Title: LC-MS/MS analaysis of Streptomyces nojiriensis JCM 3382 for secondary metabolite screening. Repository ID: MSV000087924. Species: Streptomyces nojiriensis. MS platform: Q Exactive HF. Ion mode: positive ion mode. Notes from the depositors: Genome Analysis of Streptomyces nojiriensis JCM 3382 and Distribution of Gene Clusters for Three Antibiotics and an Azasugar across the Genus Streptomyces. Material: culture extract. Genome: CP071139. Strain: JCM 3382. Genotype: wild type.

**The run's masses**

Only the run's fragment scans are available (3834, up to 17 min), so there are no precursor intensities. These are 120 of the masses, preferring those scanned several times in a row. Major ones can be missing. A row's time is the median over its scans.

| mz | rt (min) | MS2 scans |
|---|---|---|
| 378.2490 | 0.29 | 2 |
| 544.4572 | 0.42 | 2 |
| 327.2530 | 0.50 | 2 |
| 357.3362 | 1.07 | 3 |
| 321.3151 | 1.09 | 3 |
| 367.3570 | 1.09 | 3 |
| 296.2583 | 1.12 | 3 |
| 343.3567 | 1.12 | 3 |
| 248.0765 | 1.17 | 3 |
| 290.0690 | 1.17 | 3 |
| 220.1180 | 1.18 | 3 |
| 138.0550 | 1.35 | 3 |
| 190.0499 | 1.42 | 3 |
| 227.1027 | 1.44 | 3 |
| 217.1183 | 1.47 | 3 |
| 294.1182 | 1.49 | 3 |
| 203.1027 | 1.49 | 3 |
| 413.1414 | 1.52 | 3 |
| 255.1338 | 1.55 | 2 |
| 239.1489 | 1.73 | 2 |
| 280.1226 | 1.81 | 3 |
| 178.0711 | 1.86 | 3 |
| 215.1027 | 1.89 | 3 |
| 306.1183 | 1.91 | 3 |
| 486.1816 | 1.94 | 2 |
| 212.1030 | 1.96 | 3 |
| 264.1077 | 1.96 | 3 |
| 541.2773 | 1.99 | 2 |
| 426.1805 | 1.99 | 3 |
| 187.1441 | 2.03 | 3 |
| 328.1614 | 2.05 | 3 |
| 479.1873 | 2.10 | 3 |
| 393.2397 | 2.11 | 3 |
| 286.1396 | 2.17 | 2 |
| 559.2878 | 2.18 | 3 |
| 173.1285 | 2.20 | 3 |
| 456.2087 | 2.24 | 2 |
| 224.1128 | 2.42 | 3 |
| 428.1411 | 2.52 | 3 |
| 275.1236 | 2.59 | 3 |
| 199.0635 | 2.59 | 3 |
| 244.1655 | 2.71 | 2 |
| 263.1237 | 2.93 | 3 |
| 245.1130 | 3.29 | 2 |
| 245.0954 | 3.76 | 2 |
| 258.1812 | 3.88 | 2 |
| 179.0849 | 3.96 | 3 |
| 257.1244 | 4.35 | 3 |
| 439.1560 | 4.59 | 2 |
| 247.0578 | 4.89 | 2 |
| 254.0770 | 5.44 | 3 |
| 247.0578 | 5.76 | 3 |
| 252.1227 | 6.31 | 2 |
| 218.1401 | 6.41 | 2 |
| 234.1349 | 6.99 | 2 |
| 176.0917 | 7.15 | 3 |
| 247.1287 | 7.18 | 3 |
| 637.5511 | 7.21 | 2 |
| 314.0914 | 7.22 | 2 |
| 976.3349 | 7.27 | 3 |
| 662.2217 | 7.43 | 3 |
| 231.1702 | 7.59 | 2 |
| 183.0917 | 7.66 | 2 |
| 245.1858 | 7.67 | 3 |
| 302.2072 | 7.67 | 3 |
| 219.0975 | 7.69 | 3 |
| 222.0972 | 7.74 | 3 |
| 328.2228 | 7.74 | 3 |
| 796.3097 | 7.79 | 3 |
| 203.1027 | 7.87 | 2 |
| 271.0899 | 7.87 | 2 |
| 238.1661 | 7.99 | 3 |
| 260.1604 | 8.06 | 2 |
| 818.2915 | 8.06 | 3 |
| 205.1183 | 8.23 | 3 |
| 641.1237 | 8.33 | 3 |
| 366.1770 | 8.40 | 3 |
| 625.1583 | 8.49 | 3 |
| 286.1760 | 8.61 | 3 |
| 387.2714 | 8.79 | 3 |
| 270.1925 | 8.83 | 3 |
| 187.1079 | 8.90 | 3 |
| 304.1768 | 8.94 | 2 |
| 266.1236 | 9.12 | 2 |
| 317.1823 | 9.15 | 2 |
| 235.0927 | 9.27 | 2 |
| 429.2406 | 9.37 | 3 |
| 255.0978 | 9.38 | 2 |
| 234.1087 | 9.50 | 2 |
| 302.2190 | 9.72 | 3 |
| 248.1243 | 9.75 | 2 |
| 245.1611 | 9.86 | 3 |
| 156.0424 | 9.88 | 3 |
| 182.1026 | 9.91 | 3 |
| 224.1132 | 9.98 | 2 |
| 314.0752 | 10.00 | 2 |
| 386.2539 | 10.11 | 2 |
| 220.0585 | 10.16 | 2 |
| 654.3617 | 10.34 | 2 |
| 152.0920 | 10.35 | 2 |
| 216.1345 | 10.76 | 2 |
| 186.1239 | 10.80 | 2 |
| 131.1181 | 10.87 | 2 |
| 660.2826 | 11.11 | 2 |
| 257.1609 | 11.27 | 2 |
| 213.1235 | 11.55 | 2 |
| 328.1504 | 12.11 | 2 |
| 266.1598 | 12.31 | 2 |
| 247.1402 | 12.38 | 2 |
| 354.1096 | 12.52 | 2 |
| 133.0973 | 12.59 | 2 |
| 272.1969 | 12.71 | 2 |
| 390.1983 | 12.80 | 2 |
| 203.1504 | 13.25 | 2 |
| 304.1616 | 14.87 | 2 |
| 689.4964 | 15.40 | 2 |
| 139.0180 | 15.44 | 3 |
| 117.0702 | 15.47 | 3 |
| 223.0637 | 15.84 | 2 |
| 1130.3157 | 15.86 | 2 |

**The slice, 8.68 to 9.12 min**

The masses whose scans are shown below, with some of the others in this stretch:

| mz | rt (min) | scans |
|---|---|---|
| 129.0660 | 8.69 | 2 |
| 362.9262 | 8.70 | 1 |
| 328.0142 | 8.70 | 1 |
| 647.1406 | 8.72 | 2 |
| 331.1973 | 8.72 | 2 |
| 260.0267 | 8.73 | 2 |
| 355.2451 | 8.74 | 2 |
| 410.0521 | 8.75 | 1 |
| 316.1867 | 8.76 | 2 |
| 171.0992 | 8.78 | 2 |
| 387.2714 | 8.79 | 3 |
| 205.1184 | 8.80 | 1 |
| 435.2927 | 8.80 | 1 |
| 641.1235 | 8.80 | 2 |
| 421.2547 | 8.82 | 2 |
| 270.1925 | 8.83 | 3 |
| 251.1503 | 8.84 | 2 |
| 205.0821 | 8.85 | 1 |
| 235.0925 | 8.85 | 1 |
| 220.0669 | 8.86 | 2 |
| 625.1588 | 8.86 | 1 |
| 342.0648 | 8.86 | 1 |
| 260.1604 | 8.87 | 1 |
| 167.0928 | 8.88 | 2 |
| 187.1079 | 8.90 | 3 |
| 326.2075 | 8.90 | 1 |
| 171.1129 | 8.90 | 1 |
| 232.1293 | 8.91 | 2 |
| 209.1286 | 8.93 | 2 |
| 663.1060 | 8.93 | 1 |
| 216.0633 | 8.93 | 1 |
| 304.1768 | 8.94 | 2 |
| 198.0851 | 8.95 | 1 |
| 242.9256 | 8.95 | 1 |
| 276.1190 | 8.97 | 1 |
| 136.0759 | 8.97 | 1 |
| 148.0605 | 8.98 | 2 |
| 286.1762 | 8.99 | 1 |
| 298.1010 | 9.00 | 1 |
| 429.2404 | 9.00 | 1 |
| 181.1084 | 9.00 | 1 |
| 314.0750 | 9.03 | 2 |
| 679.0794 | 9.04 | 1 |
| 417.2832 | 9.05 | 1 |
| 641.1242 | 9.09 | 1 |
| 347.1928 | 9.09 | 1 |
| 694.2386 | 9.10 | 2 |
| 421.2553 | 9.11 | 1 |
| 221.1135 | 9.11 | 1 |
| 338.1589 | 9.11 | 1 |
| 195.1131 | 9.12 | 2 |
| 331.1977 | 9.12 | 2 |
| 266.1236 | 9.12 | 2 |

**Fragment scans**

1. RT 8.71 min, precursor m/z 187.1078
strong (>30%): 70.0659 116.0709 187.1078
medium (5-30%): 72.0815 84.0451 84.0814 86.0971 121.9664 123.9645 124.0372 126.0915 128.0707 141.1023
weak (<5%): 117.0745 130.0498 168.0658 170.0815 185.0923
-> Ion C8H15N2O3+, likely [M+H]+ of C8H14N2O3; structure open. Class: Carboxylic acids and derivatives.
Possible structures for C8H14N2O3 [M+H]+ (probability): 0.47 Alanyl-proline, CC(N)C(=O)N1CCCC1C(=O)O | 0.04 1-[2-(methylamino)acetyl]pyrrolidine-2-carboxylic acid, CNCC(=O)N1CCCC1C(=O)O | 0.49 something else
Peak formulas, by exact mass: m/z 187.1078 precursor | m/z 170.0815 C8H12NO3+ (NH3 lost) | m/z 141.1023 C7H13N2O+ (CH2O2 lost) | m/z 128.0707 C6H10NO2+ (C2H5NO lost) | m/z 126.0915 C7H12NO+ (CH3NO2 lost) | m/z 116.0709 C5H10NO2+ (C3H5NO lost) | m/z 86.0971 C5H12N+ | m/z 84.0814 C5H10N+ | m/z 84.0451 C4H6NO+ | m/z 72.0815 C4H10N+ | m/z 70.0659 C4H8N+

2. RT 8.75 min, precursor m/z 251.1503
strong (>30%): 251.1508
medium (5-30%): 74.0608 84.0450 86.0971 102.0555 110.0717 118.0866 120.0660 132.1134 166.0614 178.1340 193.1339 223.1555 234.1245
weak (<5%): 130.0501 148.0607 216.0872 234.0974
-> Tentative composition C12H19N4O2+. Class: Carboxylic acids and derivatives.
Peak formulas, by exact mass: m/z 251.1508 precursor | m/z 234.1245 C12H16N3O2+ (NH3 lost) | m/z 223.1555 C11H19N4O+ (CO lost) | m/z 193.1339 C11H17N2O+ (CH2N2O lost) | m/z 178.1340 C10H16N3+ (C2H3NO2 lost) | m/z 166.0614 C7H8N3O2+ (C5H11N lost) | m/z 132.1134 C5H14N3O+ | m/z 118.0866 C5H12NO2+ | m/z 110.0717 C5H8N3+ | m/z 102.0555 C4H8NO2+ | m/z 86.0971 C5H12N+ | m/z 84.0450 C4H6NO+ | m/z 74.0608 C3H8NO+

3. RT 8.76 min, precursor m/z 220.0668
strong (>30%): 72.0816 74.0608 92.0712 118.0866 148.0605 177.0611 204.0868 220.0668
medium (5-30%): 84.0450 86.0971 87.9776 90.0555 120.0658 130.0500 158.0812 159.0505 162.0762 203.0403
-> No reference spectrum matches. Formula: undetermined. Neutral losses: NH3 to 203.0403, HNCO to 177.0611.

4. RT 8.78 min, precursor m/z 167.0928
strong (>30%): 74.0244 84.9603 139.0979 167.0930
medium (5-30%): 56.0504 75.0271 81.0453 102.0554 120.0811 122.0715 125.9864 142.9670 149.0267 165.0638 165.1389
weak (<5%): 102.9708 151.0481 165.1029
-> Tentative composition C7H11N4O+. This spectrum alone may not be enough to confirm it.

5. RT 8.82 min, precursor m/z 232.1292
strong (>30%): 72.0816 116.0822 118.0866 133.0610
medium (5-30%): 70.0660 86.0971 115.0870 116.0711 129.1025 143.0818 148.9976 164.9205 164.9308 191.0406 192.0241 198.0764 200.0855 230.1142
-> Ion C9H18N3O4+, likely [M+H]+ of C9H17N3O4; structure open. Class: Carboxylic acids and derivatives.
Peak formulas, by exact mass: m/z 143.0818 C6H11N2O2+ (C3H7NO2 lost) | m/z 133.0610 C4H9N2O3+ (C5H9NO lost) | m/z 129.1025 C6H13N2O+ | m/z 118.0866 C5H12NO2+ | m/z 116.0822 C4H10N3O+ | m/z 116.0711 C5H10NO2+ | m/z 115.0870 C5H11N2O+ | m/z 86.0971 C5H12N+ | m/z 72.0816 C4H10N+ | m/z 70.0660 C4H8N+

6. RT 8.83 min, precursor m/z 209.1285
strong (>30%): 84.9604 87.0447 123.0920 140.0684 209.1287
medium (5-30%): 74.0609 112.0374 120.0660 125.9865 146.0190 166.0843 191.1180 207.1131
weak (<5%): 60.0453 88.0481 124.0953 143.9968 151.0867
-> Tentative composition C11H17N2O2+. This ion alone may not settle the call.

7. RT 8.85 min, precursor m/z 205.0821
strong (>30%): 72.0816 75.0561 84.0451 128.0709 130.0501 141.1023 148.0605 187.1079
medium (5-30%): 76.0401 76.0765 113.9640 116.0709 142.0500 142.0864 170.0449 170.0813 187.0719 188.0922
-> [M+H]+ of C7H12N2O5; probably glycyl-glutamate, NCC(=O)NC(CCC(=O)O)C(=O)O or a near isomer.
Peak formulas, by exact mass: m/z 187.0719 C7H11N2O4+ (H2O lost) | m/z 170.0449 C7H8NO4+ (H2O + NH3 lost) | m/z 148.0605 C5H10NO4+ (C2H3NO lost) | m/z 142.0500 C6H8NO3+ (CH5NO2 lost) | m/z 130.0501 C5H8NO3+ (C2H5NO2 lost) | m/z 128.0709 C6H10NO2+ (CH3NO3 lost) | m/z 116.0709 C5H10NO2+ (C2H3NO3 lost) | m/z 84.0451 C4H6NO+ | m/z 76.0765 C3H10NO+ | m/z 76.0401 C2H6NO2+ | m/z 75.0561 C2H7N2O+ | m/z 72.0816 C4H10N+

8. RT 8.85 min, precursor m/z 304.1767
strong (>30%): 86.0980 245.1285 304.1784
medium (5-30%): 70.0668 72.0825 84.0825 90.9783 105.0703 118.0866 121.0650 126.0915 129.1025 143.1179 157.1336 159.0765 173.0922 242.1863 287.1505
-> Tentative composition C15H22N5O2+. This spectrum alone may not be enough to confirm it.
Possible structures for C15H21N5O2 [M+H]+ (probability): 0.40 N=C(N)NCCCC1NC(=O)C(Cc2ccccc2)NC1=O | 0.60 something else
Peak formulas, by exact mass: m/z 304.1784 precursor | m/z 287.1505 C15H19N4O2+ (NH3 lost) | m/z 245.1285 C14H17N2O2+ (CH5N3 lost) | m/z 157.1336 C8H17N2O+ | m/z 143.1179 C7H15N2O+ | m/z 129.1025 C6H13N2O+ | m/z 126.0915 C7H12NO+ | m/z 121.0650 C8H9O+ | m/z 118.0866 C5H12NO2+ | m/z 105.0703 C8H9+

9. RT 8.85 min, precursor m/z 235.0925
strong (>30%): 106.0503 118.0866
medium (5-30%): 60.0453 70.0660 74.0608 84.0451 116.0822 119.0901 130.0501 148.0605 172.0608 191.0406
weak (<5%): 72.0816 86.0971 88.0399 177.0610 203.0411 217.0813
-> Tentatively NC(CCC(=O)NC(CO)C(=O)O)C(=O)O or a related isomer (C8H14N2O6, [M+H]+). Class: Carboxylic acids and derivatives.
Possible structures for C8H14N2O6 [M+H]+ (probability): 0.35 NC(CCC(=O)NC(CO)C(=O)O)C(=O)O | 0.65 something else
Peak formulas, by exact mass: m/z 172.0608 C7H10NO4+ (CH5NO2 lost) | m/z 148.0605 C5H10NO4+ (C3H5NO2 lost) | m/z 130.0501 C5H8NO3+ | m/z 118.0866 C5H12NO2+ | m/z 106.0503 C3H8NO3+ | m/z 88.0399 C3H6NO2+ | m/z 86.0971 C5H12N+ | m/z 84.0451 C4H6NO+ | m/z 74.0608 C3H8NO+ | m/z 72.0816 C4H10N+ | m/z 70.0660 C4H8N+ | m/z 60.0453 C2H6NO+

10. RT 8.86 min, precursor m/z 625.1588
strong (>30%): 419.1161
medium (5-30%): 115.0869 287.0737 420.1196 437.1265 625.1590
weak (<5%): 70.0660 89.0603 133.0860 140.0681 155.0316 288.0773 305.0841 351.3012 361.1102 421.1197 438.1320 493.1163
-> Ion C22H34NaO19+, likely [M+Na]+ of C22H34O19; structure open. Class: Organooxygen compounds.
Possible structures for C22H34O19 [M+Na]+ (probability): 0.46 Ribocitrin, O=C(O)CCC(CC(=O)O)(OC1OC(CO)C(OC2OC(CO)C(O)C2OC2OC(CO)C(O)C2O)C1O)C(=O)O | 0.18 O=C(O)CCC(CC(=O)O)(OC1OC(CO)C(OC2OC(CO)C(O)C2O)C1OC1OC(CO)C(O)C1O)C(=O)O | 0.36 something else
Peak formulas, by exact mass: m/z 625.1590 precursor | m/z 437.1265 C15H26NaO13+ | m/z 419.1161 C15H24NaO12+ | m/z 287.0737 C10H16NaO8+ | m/z 89.0603 C4H9O2+

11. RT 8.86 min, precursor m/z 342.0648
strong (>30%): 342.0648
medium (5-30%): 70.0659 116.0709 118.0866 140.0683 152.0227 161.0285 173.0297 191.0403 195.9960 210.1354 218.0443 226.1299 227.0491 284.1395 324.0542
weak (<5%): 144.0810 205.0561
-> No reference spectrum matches. Formula: undetermined. Neutral losses: H2O to 324.0542. Low-mass fragments fit 144.0810 C10H10N+, 118.0866 C5H12NO2+, 116.0709 C5H10NO2+.

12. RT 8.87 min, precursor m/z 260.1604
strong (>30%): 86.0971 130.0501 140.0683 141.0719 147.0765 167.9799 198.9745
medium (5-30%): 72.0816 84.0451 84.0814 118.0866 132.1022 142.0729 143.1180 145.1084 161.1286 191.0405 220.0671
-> Ion C11H22N3O4+, likely [M+H]+ of C11H21N3O4; structure open. Some main peaks are unassigned, so the spectrum may be mixed.

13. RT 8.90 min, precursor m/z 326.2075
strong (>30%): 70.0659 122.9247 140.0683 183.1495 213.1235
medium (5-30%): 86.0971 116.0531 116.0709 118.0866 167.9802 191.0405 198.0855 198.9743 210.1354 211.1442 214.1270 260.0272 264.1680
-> Ion C16H28N3O4+, likely [M+H]+ of C16H27N3O4; structure open.
Possible structures for C16H27N3O4 [M+H]+ (probability): 0.31 Ile-Pro-Pro, CCC(C)C(N)C(=O)N1CCCC1C(=O)N1CCCC1C(=O)O | 0.27 Leu-Pro-Pro, CC(C)CC(N)C(=O)N1CCCC1C(=O)N1CCCC1C(=O)O | 0.05 Pro-Ile-Pro, CCC(C)C(NC(=O)C1CCCN1)C(=O)N1CCCC1C(=O)O | 0.37 something else
Peak formulas, by exact mass: m/z 213.1235 C10H17N2O3+ | m/z 211.1442 C11H19N2O2+ | m/z 183.1495 C10H19N2O+ | m/z 118.0866 C5H12NO2+ | m/z 116.0709 C5H10NO2+ | m/z 86.0971 C5H12N+ | m/z 70.0659 C4H8N+

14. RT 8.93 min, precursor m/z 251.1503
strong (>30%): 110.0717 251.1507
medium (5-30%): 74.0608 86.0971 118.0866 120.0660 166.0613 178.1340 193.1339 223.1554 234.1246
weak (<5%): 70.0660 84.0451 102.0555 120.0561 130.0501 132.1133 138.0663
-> Composition C12H19N4O2+; not identified further. Class: Carboxylic acids and derivatives.
Peak formulas, by exact mass: m/z 251.1507 precursor | m/z 234.1246 C12H16N3O2+ (NH3 lost) | m/z 223.1554 C11H19N4O+ (CO lost) | m/z 193.1339 C11H17N2O+ (CH2N2O lost) | m/z 178.1340 C10H16N3+ (C2H3NO2 lost) | m/z 166.0613 C7H8N3O2+ (C5H11N lost) | m/z 138.0663 C6H8N3O+ | m/z 132.1133 C5H14N3O+ | m/z 120.0561 C6H6N3+ | m/z 118.0866 C5H12NO2+ | m/z 110.0717 C5H8N3+ | m/z 102.0555 C4H8NO2+ | m/z 86.0971 C5H12N+ | m/z 84.0451 C4H6NO+ | m/z 74.0608 C3H8NO+ | m/z 70.0660 C4H8N+

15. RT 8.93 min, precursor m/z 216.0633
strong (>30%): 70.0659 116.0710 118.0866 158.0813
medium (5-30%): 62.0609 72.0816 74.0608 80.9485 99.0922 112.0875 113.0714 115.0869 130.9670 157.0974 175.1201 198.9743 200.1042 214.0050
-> Tentatively glycerol-3-phosphoethanolamine, NCCOP(=O)(O)OCC(O)CO or a related isomer (C5H14NO6P, [M+H]+).
Possible structures for C5H14NO6P [M+H]+ (probability): 0.33 glycerol-3-phosphoethanolamine, NCCOP(=O)(O)OCC(O)CO | 0.67 something else
Peak formulas, by exact mass: m/z 118.0866 C5H12NO2+ (H3PO4 lost) | m/z 116.0710 C5H10NO2+ | m/z 74.0608 C3H8NO+ | m/z 72.0816 C4H10N+ | m/z 70.0659 C4H8N+ | m/z 62.0609 C2H8NO+

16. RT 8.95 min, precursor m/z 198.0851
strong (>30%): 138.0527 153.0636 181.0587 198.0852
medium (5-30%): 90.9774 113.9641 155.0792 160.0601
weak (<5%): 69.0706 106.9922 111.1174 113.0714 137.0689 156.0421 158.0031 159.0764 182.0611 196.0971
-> Level 3: C6H13N3O3 | [M+Na]+ | Citrulline or isomer | NC(=O)NCCCC(N)C(=O)O. Compound class: Organic acids and derivatives > Carboxylic acids and derivatives.
Peak formulas, by exact mass: m/z 198.0852 precursor | m/z 181.0587 C6H10N2NaO3+ (NH3 lost) | m/z 155.0792 C5H12N2NaO2+ (HNCO lost) | m/z 153.0636 C5H10N2NaO2+ (CH3NO lost) | m/z 138.0527 C5H9NNaO2+ (CH4N2O lost) | m/z 137.0689 C5H10N2NaO+ (CH3NO2 lost)

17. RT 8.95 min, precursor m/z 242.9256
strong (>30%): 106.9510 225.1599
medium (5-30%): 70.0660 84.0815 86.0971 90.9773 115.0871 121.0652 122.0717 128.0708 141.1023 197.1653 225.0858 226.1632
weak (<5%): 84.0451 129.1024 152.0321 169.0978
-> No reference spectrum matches. Formula: undetermined.

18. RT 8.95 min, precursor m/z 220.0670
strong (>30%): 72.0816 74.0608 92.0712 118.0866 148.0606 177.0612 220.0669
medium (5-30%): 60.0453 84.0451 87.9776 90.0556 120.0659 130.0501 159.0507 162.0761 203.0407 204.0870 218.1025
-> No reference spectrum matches. Formula: undetermined. Neutral losses: NH3 to 203.0407, HNCO to 177.0612.

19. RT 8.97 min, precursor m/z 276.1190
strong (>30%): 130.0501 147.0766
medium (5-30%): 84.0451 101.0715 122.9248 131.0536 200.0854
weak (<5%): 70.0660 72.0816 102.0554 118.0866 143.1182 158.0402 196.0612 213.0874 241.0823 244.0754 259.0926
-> Composition C10H18N3O6+; not identified further. Class: Carboxylic acids and derivatives.
Peak formulas, by exact mass: m/z 147.0766 C5H11N2O3+ | m/z 130.0501 C5H8NO3+ | m/z 102.0554 C4H8NO2+ | m/z 101.0715 C4H9N2O+ | m/z 84.0451 C4H6NO+ | m/z 70.0660 C4H8N+

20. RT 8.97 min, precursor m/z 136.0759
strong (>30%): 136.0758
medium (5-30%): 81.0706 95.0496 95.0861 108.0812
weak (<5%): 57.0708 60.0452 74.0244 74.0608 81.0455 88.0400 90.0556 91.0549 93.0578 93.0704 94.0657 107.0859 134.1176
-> Composition C8H10NO+; not identified further.
Peak formulas, by exact mass: m/z 136.0758 precursor | m/z 108.0812 C7H10N+ (CO lost) | m/z 95.0496 C6H7O+ (C2H3N lost) | m/z 94.0657 C6H8N+ (C2H2O lost) | m/z 93.0704 C7H9+ (HNCO lost) | m/z 93.0578 C6H7N+• | m/z 91.0549 C7H7+ (CH3NO lost) | m/z 81.0706 C6H9+ (C2HNO lost) | m/z 60.0452 C2H6NO+ (C6H4 lost)

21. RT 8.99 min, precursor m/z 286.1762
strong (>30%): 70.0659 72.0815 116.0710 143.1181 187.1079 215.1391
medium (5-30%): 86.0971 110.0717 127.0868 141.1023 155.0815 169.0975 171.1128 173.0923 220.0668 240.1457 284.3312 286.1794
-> Ion C13H24N3O4+, likely [M+H]+ of C13H23N3O4; structure open.
Peak formulas, by exact mass: m/z 286.1794 precursor | m/z 215.1391 C10H19N2O3+ (C3H5NO lost) | m/z 187.1079 C8H15N2O3+ (C5H9NO lost) | m/z 173.0923 C7H13N2O3+ | m/z 171.1128 C8H15N2O2+ | m/z 169.0975 C8H13N2O2+ | m/z 155.0815 C7H11N2O2+ | m/z 143.1181 C7H15N2O+ | m/z 141.1023 C7H13N2O+ | m/z 127.0868 C6H11N2O+ | m/z 116.0710 C5H10NO2+ | m/z 110.0717 C5H8N3+ | m/z 86.0971 C5H12N+ | m/z 72.0815 C4H10N+ | m/z 70.0659 C4H8N+

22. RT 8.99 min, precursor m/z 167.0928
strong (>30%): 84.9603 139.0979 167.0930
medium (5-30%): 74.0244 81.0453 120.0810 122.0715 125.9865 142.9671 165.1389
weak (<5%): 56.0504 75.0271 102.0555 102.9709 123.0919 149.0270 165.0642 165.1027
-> Tentative composition C7H11N4O+. This spectrum alone may not be enough to confirm it.

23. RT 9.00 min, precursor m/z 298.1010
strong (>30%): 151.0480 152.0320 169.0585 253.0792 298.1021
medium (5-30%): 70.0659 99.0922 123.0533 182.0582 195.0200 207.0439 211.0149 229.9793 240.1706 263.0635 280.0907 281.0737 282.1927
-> [M+Na]+ of C10H17N3O6, probably gamma-Glutamylglutamine, NC(=O)CCC(NC(=O)CCC(N)C(=O)O)C(=O)O. Class: Carboxylic acids and derivatives.
Possible structures for C10H17N3O6 [M+Na]+ (probability): 0.82 gamma-Glutamylglutamine, NC(=O)CCC(NC(=O)CCC(N)C(=O)O)C(=O)O | 0.18 something else
Peak formulas, by exact mass: m/z 298.1021 precursor | m/z 280.0907 C10H15N3NaO5+ (H2O lost) | m/z 169.0585 C5H10N2NaO3+ | m/z 152.0320 C5H7NNaO3+ | m/z 151.0480 C5H8N2NaO2+ | m/z 123.0533 C4H8N2NaO+ | m/z 99.0922 C5H11N2+ | m/z 70.0659 C4H8N+

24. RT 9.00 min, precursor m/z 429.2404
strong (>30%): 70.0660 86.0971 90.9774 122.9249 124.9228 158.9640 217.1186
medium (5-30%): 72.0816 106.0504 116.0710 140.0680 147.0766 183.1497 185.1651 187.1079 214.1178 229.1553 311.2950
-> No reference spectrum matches. Formula: undetermined. Low-mass fragments fit 147.0766 C5H11N2O3+, 116.0710 C5H10NO2+, 106.0504 C3H8NO3+.

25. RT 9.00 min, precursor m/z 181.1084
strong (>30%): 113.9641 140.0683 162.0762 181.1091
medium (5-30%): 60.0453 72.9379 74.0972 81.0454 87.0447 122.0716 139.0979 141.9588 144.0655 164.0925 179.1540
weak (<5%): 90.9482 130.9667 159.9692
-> Tentative composition C8H13N4O+. This spectrum alone may not be enough to confirm it.

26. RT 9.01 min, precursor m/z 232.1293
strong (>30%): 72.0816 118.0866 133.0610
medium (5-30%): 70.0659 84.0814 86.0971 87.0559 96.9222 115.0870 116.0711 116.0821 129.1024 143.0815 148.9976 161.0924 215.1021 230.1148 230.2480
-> Ion C9H18N3O4+, likely [M+H]+ of C9H17N3O4; structure open. Class: Carboxylic acids and derivatives.
Peak formulas, by exact mass: m/z 161.0924 C6H13N2O3+ (C3H5NO lost) | m/z 143.0815 C6H11N2O2+ (C3H7NO2 lost) | m/z 133.0610 C4H9N2O3+ (C5H9NO lost) | m/z 129.1024 C6H13N2O+ | m/z 118.0866 C5H12NO2+ | m/z 116.0821 C4H10N3O+ | m/z 116.0711 C5H10NO2+ | m/z 115.0870 C5H11N2O+ | m/z 87.0559 C3H7N2O+ | m/z 86.0971 C5H12N+ | m/z 84.0814 C5H10N+ | m/z 72.0816 C4H10N+ | m/z 70.0659 C4H8N+

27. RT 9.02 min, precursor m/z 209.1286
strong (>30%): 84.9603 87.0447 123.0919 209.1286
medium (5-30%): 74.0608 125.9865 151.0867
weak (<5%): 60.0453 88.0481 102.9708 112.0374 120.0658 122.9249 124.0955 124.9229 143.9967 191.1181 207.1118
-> Tentative composition C11H17N2O2+. This spectrum alone may not be enough to confirm it.
Peak formulas, by exact mass: m/z 209.1286 precursor | m/z 151.0867 C8H11N2O+ (C3H6O lost) | m/z 123.0919 C7H11N2+ (C4H6O2 lost) | m/z 87.0447 C4H7O2+ | m/z 74.0608 C3H8NO+

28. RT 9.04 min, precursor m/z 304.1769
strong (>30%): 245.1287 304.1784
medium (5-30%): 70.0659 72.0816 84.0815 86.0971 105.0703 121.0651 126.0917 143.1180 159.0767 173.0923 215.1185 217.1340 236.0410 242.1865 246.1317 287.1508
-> Tentative composition C15H22N5O2+. This spectrum alone may not be enough to confirm it.
Possible structures for C15H21N5O2 [M+H]+ (probability): 0.47 N=C(N)NCCCC1NC(=O)C(Cc2ccccc2)NC1=O | 0.53 something else
Peak formulas, by exact mass: m/z 304.1784 precursor | m/z 287.1508 C15H19N4O2+ (NH3 lost) | m/z 245.1287 C14H17N2O2+ (CH5N3 lost) | m/z 217.1340 C13H17N2O+ (C2H5N3O lost) | m/z 215.1185 C13H15N2O+ (C2H7N3O lost) | m/z 143.1180 C7H15N2O+ | m/z 126.0917 C7H12NO+ | m/z 121.0651 C8H9O+ | m/z 105.0703 C8H9+ | m/z 86.0971 C5H12N+ | m/z 84.0815 C5H10N+ | m/z 72.0816 C4H10N+ | m/z 70.0659 C4H8N+

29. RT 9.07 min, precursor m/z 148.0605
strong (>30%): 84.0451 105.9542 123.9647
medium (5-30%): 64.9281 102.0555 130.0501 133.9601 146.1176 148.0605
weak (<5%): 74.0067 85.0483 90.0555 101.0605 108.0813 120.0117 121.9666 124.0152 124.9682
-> Best structure, with high confidence: glutamic acid, NC(CCC(=O)O)C(=O)O (C5H9NO4, [M+H]+). Some main peaks are unassigned, so the spectrum may be mixed.

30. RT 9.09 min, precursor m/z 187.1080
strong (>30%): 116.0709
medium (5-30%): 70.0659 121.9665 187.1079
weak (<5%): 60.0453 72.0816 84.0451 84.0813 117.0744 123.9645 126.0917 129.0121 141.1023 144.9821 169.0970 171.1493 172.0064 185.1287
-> [M+H]+ of C8H14N2O3; probably Alanyl-proline, CC(N)C(=O)N1CCCC1C(=O)O or a near isomer. Class: Carboxylic acids and derivatives.
Peak formulas, by exact mass: m/z 187.1079 precursor | m/z 116.0709 C5H10NO2+ (C3H5NO lost) | m/z 72.0816 C4H10N+ | m/z 70.0659 C4H8N+

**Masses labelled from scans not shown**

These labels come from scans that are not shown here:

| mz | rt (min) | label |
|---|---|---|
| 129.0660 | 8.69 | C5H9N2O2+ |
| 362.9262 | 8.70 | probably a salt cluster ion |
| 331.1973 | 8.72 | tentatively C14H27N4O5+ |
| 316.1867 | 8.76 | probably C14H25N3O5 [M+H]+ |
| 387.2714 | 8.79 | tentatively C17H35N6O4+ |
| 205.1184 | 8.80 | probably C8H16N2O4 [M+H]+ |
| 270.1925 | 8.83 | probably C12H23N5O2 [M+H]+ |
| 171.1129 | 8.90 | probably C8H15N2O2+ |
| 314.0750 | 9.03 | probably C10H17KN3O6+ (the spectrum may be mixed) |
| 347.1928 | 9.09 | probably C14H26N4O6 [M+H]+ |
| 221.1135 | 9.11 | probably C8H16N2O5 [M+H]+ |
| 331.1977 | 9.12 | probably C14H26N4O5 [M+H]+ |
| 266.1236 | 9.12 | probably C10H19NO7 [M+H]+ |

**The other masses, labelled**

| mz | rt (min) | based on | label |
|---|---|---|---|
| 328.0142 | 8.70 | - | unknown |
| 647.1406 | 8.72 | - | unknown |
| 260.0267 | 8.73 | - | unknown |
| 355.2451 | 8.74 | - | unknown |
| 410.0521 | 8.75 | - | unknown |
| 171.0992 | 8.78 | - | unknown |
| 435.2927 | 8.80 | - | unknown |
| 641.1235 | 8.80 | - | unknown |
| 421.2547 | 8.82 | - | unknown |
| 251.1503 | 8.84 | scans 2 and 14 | tentatively C12H19N4O2+ |
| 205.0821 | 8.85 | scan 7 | likely glycyl-glutamate or an isomer, C7H12N2O5 [M+H]+ |
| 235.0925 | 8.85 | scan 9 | tentatively NC(CCC(=O)NC(CO)C(=O)O)C(=O)O or an isomer, C8H14N2O6 [M+H]+ |
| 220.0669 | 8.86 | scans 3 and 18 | unknown |
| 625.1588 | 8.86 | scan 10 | probably C22H34O19 [M+Na]+ |
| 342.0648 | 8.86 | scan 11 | unknown |
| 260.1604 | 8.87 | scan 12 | probably C11H21N3O4 [M+H]+ (the spectrum may be mixed) |
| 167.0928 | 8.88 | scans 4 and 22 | tentatively C7H11N4O+ |
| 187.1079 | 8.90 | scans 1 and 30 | likely Alanyl-proline or an isomer, C8H14N2O3 [M+H]+ |
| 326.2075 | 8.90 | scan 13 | probably C16H27N3O4 [M+H]+ |
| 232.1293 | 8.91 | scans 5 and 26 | probably C9H17N3O4 [M+H]+ |
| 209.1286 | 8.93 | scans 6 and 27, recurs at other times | tentatively C11H17N2O2+ (perhaps background, or a peak's tail) |
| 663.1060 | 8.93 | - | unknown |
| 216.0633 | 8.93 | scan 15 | tentatively glycerol-3-phosphoethanolamine or an isomer, C5H14NO6P [M+H]+ |
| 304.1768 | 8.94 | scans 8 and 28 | tentatively C15H22N5O2+ |
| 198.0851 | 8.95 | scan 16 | tentatively Citrulline or an isomer, C6H13N3O3 [M+Na]+ |
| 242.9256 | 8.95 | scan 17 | unknown |
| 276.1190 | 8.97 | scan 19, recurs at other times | C10H18N3O6+ (perhaps background, or a peak's tail) |
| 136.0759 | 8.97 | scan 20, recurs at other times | C8H10NO+ (perhaps background, or a peak's tail) |
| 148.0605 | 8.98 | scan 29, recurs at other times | likely glutamic acid, C5H9NO4 [M+H]+ (the spectrum may be mixed) (perhaps background, or a peak's tail) |
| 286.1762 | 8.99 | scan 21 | probably C13H23N3O4 [M+H]+ |
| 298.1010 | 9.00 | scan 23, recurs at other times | likely gamma-Glutamylglutamine, C10H17N3O6 [M+Na]+ (perhaps background, or a peak's tail) |
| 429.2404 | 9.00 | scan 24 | unknown |
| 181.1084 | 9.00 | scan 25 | tentatively C8H13N4O+ |
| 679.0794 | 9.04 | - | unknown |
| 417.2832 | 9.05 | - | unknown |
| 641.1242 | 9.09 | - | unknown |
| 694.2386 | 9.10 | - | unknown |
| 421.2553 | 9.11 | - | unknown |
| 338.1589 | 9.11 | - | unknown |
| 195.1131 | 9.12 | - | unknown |